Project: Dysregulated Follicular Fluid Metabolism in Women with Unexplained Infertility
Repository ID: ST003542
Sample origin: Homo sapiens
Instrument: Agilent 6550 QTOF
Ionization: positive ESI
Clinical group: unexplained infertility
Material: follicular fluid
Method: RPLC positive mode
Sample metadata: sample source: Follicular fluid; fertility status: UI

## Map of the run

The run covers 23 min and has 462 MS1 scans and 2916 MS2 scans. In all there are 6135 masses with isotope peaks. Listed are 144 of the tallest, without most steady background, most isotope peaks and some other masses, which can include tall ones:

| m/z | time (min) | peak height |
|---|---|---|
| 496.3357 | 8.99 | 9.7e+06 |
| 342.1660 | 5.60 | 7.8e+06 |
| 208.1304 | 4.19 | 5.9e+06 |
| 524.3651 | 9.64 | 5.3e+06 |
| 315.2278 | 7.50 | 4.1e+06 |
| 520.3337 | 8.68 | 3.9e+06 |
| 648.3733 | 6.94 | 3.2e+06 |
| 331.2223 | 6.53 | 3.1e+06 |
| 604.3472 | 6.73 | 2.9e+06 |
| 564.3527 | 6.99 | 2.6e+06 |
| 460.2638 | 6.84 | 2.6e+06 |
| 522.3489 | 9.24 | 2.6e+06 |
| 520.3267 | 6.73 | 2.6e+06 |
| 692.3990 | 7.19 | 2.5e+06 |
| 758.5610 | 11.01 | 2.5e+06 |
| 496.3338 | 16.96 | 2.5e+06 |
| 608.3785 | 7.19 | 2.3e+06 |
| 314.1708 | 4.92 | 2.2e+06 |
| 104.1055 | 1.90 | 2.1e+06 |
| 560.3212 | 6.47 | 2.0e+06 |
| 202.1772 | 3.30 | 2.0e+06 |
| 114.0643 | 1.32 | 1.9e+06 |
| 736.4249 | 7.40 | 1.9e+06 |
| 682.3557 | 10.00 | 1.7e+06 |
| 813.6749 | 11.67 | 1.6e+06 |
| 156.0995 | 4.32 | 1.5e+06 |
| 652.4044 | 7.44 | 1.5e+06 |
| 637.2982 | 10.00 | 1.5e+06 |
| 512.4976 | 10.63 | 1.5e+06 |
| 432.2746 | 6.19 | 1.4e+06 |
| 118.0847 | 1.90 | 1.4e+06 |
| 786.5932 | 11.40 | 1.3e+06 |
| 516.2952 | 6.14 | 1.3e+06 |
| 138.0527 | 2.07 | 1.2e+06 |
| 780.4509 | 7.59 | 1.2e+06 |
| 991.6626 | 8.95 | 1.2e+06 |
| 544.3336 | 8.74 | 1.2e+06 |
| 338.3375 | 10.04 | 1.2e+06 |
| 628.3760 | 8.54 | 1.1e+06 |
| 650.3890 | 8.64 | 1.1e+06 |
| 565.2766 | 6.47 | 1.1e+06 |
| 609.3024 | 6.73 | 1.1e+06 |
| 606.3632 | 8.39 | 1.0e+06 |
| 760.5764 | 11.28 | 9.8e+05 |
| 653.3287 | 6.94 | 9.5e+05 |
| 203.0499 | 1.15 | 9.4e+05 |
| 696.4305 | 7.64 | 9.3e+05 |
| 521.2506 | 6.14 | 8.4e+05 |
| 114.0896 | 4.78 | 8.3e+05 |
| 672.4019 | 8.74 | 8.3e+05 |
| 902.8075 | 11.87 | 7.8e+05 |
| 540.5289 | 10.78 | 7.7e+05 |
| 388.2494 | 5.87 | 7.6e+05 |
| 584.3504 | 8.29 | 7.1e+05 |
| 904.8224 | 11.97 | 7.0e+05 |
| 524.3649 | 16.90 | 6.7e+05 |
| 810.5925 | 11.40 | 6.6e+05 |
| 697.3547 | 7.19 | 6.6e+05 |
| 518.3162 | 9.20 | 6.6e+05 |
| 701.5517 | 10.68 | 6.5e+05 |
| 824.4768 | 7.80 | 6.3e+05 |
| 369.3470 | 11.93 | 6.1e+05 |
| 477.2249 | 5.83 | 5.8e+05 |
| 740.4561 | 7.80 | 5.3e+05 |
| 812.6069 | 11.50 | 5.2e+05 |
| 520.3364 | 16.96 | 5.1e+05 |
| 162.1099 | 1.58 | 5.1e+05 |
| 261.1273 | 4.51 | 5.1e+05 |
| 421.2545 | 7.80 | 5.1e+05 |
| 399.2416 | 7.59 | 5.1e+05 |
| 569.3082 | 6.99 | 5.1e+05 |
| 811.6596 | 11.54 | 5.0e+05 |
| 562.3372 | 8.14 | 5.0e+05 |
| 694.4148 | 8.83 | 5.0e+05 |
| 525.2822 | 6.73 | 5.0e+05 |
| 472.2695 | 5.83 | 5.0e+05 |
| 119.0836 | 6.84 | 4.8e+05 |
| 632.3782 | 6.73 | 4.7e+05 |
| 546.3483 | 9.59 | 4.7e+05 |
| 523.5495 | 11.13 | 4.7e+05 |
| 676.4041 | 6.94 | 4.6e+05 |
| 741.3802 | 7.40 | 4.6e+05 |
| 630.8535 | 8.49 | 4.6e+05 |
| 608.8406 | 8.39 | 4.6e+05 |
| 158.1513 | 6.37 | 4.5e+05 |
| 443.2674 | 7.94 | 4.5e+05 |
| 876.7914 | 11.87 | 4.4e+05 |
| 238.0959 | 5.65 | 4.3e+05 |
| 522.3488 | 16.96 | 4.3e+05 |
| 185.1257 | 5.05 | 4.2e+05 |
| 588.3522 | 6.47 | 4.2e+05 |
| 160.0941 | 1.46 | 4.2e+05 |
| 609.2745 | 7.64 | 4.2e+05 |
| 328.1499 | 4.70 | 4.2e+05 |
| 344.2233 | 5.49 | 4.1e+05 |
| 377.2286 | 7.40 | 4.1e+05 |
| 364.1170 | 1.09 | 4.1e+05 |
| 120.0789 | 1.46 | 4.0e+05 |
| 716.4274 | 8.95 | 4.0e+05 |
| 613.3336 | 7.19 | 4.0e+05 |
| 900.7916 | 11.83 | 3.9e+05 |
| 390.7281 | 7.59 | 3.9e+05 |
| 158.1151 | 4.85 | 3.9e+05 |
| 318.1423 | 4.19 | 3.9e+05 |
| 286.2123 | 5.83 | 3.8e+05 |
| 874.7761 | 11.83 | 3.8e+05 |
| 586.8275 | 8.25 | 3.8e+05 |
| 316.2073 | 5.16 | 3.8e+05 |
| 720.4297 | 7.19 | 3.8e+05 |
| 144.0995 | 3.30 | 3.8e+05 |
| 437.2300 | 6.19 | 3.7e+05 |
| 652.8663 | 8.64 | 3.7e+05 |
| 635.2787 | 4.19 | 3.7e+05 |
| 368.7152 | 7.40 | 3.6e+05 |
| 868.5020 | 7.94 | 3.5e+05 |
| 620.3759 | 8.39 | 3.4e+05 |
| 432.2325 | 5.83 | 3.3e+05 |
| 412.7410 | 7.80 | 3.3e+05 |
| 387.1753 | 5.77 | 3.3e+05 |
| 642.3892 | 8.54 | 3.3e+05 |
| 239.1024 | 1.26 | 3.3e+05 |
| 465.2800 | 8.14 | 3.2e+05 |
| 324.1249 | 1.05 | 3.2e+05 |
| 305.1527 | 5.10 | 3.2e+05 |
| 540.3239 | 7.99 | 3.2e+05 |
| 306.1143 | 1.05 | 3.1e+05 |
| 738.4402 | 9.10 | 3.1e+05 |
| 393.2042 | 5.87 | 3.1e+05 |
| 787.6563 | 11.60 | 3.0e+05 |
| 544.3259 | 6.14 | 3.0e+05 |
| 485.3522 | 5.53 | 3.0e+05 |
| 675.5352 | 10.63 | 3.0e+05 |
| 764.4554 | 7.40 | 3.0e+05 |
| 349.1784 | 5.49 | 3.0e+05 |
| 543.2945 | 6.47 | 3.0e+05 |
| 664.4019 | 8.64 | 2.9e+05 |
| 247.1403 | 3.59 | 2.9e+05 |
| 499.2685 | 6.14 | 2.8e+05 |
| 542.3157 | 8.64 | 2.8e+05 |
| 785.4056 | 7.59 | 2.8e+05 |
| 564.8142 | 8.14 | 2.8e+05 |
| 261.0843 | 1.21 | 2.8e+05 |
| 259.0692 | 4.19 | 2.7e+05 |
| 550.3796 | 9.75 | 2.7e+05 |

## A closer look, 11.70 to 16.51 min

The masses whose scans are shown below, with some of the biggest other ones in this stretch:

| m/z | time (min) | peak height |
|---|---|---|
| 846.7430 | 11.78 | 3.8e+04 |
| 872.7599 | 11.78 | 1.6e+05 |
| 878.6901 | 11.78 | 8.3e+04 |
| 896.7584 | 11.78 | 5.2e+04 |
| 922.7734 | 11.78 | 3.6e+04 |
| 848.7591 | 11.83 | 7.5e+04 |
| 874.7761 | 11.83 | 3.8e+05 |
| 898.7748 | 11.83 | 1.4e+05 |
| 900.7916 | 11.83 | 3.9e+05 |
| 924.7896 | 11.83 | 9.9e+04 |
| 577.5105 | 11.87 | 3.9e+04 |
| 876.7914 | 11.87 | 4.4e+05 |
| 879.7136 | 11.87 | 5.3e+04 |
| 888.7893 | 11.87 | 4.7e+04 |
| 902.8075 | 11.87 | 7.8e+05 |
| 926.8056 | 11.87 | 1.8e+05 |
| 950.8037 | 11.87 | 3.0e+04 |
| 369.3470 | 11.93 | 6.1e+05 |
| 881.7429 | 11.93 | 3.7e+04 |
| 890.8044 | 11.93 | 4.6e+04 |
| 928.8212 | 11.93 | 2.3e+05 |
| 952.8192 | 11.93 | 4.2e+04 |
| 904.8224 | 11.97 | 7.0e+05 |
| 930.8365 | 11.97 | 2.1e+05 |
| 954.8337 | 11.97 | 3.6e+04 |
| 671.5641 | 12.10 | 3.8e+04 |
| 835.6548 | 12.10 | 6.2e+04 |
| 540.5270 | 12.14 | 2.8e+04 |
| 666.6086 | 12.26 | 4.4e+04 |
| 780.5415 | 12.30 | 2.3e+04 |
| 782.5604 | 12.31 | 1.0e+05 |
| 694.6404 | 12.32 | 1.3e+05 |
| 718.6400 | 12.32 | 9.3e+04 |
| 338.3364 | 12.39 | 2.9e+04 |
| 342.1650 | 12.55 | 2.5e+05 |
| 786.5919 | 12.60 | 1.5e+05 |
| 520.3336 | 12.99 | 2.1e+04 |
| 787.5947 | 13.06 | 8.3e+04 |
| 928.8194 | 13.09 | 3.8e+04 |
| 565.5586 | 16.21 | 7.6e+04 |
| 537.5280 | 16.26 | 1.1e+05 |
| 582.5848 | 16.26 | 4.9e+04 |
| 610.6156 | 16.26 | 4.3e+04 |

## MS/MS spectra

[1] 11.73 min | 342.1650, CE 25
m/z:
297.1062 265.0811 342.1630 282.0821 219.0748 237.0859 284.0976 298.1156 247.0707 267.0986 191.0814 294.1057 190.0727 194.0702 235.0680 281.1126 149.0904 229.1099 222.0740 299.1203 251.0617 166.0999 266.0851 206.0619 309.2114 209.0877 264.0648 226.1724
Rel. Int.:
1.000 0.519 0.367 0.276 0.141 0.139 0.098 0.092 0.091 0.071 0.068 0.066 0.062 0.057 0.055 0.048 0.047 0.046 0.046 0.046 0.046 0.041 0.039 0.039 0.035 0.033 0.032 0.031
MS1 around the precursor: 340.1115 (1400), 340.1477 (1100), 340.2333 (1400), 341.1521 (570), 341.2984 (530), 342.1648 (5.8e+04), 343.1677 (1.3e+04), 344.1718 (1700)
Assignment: Precursor loses C2H7N to 297.1062. Ranked ion formulas (unconfirmed): C13H29NO7P+, score 0.43.

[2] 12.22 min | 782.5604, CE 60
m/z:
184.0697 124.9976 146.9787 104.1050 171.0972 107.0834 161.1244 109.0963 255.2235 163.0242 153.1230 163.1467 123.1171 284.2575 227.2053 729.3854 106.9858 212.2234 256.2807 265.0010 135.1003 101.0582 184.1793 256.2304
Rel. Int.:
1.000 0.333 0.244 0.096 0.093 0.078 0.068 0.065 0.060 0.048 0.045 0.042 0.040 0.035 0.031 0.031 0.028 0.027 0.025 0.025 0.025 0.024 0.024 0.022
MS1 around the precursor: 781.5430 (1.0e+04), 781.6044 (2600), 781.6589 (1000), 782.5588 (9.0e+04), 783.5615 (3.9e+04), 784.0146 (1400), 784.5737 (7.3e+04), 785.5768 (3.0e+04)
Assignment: Tentative composition C42H82NNaO8P+. Likely class: Glycerophospholipids.
Peak assignments: 153.1230: C8H18NaO+ | 163.1467: C12H19+ | 171.0972: C7H16NaO3+

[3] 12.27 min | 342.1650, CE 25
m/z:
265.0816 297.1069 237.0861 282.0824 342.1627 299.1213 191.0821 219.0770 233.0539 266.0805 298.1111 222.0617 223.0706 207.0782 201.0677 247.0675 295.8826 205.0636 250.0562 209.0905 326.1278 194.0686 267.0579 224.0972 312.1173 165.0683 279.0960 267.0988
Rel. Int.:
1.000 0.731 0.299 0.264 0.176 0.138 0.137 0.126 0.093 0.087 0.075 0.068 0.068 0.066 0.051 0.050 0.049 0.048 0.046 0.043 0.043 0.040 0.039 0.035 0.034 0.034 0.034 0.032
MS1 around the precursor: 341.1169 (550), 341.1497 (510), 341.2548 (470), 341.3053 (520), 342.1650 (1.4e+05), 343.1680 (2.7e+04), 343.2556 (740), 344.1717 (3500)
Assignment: Precursor loses C2H7N to 297.1069. Ranked ion formulas (unconfirmed): C13H29NO7P+, score 0.43.

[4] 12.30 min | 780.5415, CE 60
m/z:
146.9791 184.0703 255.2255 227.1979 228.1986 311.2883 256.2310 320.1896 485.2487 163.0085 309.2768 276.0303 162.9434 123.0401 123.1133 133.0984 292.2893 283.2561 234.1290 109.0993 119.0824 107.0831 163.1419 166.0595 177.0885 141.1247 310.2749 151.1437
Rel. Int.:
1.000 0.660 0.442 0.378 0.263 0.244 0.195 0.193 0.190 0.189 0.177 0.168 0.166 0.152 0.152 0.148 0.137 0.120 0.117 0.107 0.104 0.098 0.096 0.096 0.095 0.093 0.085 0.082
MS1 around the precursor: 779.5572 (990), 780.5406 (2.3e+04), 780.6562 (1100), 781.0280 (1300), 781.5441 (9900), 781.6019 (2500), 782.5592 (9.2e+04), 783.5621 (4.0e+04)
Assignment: Tentative composition C42H80NNaO8P+. This ion alone may not settle the call.

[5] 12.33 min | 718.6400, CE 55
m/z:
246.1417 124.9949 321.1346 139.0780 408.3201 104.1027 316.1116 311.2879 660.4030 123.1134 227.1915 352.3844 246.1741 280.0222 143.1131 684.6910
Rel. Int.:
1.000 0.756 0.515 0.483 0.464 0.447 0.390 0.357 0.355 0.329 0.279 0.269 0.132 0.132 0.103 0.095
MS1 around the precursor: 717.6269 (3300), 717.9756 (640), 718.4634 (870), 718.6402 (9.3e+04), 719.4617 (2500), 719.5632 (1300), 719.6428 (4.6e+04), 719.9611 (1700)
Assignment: Tentative composition C49H84NO2+. This scan alone may not settle the call. Some main peaks are unassigned, so the spectrum may be mixed.

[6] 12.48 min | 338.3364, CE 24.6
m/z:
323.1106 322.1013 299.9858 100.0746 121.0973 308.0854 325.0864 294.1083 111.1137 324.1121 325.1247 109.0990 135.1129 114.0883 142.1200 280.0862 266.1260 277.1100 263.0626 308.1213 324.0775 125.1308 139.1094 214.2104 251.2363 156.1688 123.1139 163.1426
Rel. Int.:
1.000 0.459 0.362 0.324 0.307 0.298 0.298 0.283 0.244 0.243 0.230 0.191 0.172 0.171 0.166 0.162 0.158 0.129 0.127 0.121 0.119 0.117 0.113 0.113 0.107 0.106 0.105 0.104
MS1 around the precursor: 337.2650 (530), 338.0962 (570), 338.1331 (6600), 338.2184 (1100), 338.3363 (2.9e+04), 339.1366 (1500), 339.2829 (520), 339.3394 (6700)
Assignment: Small ions: 125.1308 C9H17+.

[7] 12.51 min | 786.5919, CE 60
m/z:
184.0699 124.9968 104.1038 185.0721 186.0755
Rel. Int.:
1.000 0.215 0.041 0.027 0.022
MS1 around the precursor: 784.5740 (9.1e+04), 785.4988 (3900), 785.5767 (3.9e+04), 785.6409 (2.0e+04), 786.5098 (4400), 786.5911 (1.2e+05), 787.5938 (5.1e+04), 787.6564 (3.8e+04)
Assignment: The ion is C44H85NO8P+. This scan alone may not settle the call.

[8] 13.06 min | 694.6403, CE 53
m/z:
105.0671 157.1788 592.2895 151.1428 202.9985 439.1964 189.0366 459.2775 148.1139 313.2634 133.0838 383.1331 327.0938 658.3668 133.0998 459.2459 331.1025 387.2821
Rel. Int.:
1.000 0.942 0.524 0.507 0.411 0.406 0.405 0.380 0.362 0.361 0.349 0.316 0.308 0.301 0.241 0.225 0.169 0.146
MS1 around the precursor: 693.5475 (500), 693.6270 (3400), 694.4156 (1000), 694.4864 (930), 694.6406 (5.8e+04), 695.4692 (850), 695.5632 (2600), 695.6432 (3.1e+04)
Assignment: Tentative composition C47H84NO2+. This scan alone may not settle the call. Some main peaks are unassigned, so the spectrum may be mixed.

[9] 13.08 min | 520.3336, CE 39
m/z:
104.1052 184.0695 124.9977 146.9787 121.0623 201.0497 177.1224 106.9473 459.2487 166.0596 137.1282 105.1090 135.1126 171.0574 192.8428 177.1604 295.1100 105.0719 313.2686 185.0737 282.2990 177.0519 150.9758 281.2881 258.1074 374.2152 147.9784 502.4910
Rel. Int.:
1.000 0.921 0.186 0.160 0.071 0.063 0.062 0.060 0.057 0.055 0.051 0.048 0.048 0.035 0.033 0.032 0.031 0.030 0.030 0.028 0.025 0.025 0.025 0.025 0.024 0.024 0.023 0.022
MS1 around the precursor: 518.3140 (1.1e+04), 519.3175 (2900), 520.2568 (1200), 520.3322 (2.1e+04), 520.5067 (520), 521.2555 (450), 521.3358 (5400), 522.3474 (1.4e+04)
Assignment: The ion is C26H51NO7P+. This scan alone may not settle the call.

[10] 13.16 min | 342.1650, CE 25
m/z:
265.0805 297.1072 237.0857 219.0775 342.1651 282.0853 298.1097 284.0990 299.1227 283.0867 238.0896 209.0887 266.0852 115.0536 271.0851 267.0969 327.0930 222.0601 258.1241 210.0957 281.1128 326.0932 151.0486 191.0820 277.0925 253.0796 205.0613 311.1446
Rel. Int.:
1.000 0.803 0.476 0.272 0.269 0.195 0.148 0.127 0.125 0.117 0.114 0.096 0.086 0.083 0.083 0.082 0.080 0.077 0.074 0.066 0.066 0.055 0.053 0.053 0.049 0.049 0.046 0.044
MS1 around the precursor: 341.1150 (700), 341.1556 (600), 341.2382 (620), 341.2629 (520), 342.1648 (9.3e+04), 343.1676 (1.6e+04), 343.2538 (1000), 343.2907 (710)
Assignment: Precursor loses C2H7N to 297.1072. Ranked ion formulas (unconfirmed): C13H29NO7P+, score 0.63. If right, neutral C13H28NO7P, [M+H]+. Under C13H29NO7P+: assigned product ions: 299.1227 C11H24O7P+, 297.1072 C11H22O7P+, 281.1128 C11H22O6P+, 267.0969 C10H20O6P+, 265.0805 C10H18O6P+, 258.1241 C12H21NO3P+, 237.0857 C9H18O5P+, 191.0820 C8H16O3P+, 115.0536 C9H7+.

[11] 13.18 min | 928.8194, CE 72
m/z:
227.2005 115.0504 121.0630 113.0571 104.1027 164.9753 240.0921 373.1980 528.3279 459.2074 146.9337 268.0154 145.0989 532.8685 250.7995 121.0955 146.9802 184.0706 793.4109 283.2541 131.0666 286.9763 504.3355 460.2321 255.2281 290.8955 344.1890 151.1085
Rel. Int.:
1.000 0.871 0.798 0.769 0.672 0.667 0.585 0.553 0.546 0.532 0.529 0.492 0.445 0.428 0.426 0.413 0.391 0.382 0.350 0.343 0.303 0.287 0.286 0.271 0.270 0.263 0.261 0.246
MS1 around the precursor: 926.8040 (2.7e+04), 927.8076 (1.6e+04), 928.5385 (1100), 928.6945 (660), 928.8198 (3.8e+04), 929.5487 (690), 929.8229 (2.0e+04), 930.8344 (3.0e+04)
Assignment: Small ions: 121.0955 C4H13N2O2+.

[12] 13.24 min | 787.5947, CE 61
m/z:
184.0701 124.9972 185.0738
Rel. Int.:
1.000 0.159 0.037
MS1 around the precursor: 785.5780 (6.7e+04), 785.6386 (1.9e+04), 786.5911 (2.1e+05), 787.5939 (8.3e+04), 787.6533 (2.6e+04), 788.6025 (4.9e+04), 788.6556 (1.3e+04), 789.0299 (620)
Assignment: Tentative composition C44H85NO8P+. What was isolated is the M+1 isotope of that ion.

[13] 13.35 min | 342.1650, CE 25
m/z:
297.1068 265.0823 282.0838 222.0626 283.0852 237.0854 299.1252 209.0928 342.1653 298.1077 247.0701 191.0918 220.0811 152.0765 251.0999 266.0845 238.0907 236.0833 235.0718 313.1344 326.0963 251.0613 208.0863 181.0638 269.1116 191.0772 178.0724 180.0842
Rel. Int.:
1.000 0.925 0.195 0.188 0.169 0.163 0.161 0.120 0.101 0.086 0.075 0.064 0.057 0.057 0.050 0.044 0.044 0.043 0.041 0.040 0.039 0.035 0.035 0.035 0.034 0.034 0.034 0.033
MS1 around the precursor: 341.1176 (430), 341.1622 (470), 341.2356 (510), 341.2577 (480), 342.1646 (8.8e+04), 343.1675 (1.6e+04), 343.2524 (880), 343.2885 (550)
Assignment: Precursor loses C2H7N to 297.1068. Ranked ion formulas (unconfirmed): C13H29NO7P+, score 0.42.

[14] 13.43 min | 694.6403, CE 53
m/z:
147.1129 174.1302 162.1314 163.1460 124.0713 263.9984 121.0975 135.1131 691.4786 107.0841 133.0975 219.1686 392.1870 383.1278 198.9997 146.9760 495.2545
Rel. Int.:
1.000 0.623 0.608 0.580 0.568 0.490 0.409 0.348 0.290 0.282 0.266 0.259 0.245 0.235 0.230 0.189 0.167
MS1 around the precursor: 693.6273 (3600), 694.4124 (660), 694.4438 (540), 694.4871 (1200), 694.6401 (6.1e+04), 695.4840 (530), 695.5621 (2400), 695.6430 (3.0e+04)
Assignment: Tentative composition C47H84NO2+. This scan alone may not settle the call. Some main peaks are unassigned, so the spectrum may be mixed.

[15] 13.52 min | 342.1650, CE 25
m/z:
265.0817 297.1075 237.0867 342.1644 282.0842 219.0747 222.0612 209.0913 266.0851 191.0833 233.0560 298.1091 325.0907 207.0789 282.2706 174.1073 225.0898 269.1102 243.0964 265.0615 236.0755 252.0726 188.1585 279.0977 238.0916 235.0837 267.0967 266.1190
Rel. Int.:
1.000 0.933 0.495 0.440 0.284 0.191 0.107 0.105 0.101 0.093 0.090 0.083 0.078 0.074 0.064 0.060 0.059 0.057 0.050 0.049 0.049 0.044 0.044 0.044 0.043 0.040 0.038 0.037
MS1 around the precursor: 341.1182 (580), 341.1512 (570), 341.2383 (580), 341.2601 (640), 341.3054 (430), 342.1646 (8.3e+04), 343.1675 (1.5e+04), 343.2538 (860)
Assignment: Precursor loses C2H7N to 297.1075. Ranked ion formulas (unconfirmed): C13H29NO7P+, score 0.41.

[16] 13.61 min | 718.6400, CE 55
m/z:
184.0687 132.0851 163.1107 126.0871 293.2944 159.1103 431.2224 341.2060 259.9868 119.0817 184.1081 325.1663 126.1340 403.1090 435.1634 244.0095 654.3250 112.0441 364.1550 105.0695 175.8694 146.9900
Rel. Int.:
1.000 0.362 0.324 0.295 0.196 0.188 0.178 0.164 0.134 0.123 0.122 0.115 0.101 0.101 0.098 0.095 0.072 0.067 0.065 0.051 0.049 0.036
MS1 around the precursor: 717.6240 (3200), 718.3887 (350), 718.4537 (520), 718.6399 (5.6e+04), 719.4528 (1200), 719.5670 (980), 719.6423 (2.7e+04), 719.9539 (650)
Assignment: Small ions: 163.1107 C11H15O+, 105.0695 C8H9+.

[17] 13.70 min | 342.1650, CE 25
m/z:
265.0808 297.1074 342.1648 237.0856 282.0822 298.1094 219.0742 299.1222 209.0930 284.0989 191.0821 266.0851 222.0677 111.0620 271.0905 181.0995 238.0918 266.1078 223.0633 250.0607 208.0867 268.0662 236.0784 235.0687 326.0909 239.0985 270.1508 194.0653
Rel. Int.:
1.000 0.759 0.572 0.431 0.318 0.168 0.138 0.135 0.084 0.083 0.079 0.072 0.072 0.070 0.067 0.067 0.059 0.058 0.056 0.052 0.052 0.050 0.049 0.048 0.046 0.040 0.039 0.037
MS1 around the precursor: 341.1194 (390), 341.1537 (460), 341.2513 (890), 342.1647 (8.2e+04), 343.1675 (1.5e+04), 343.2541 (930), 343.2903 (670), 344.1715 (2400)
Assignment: Precursor loses C2H7N to 297.1074. Ranked ion formulas (unconfirmed): C13H29NO7P+, score 0.36.

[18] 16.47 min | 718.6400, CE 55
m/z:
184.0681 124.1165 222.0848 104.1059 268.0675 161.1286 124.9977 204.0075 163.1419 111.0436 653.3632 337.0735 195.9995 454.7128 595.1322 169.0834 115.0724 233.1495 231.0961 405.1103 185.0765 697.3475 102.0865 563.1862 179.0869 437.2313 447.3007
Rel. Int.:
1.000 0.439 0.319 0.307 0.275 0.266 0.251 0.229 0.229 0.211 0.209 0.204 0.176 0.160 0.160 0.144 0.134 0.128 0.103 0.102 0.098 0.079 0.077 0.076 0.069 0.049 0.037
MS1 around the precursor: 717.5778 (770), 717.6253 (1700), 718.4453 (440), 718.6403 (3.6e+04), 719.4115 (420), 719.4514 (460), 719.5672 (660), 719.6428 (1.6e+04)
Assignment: Small ions: 163.1419 C7H19N2O2+, 111.0436 C6H7O2+, 104.1059 C5H14NO+. Often a marker: 104.1059 (choline); isomers are possible.

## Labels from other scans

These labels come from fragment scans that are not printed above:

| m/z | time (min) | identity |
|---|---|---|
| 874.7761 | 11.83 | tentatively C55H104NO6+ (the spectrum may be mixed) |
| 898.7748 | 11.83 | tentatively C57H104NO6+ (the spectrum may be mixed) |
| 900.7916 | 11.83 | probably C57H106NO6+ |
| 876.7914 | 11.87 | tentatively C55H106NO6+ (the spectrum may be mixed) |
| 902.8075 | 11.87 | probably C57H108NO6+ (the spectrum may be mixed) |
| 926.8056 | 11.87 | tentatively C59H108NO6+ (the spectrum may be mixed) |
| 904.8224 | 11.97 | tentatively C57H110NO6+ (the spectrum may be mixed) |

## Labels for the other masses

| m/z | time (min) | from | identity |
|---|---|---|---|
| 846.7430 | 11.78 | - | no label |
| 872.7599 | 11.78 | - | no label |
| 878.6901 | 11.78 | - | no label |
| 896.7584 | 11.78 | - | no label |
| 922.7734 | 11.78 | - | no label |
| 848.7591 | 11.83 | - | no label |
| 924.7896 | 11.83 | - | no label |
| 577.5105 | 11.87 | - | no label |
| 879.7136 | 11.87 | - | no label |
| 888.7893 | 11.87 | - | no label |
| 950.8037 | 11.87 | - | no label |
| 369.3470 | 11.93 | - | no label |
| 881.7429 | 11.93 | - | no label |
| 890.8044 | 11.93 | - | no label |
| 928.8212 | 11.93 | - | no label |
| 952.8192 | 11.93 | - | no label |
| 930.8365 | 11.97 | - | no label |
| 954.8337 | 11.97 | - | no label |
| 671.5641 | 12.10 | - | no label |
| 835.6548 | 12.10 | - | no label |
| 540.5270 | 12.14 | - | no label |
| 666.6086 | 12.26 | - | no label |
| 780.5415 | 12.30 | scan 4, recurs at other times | tentatively C42H80NNaO8P+ (perhaps background, or a peak's tail) |
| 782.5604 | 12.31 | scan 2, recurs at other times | tentatively C42H82NNaO8P+ (perhaps background, or a peak's tail) |
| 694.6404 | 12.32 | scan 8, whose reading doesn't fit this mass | no label |
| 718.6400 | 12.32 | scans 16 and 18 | no label |
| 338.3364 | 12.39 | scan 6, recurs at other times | no label (perhaps background, or a peak's tail) |
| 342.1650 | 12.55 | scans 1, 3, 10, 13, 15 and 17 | no label |
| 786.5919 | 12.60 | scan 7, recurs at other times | probably C44H85NO8P+ (perhaps background, or a peak's tail) |
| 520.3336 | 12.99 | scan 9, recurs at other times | probably C26H51NO7P+ (perhaps background, or a peak's tail) |
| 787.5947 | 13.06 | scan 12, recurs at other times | perhaps an isotope peak of C44H85NO8P+ (perhaps background, or a peak's tail) |
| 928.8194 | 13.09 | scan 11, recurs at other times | no label (perhaps background, or a peak's tail) |
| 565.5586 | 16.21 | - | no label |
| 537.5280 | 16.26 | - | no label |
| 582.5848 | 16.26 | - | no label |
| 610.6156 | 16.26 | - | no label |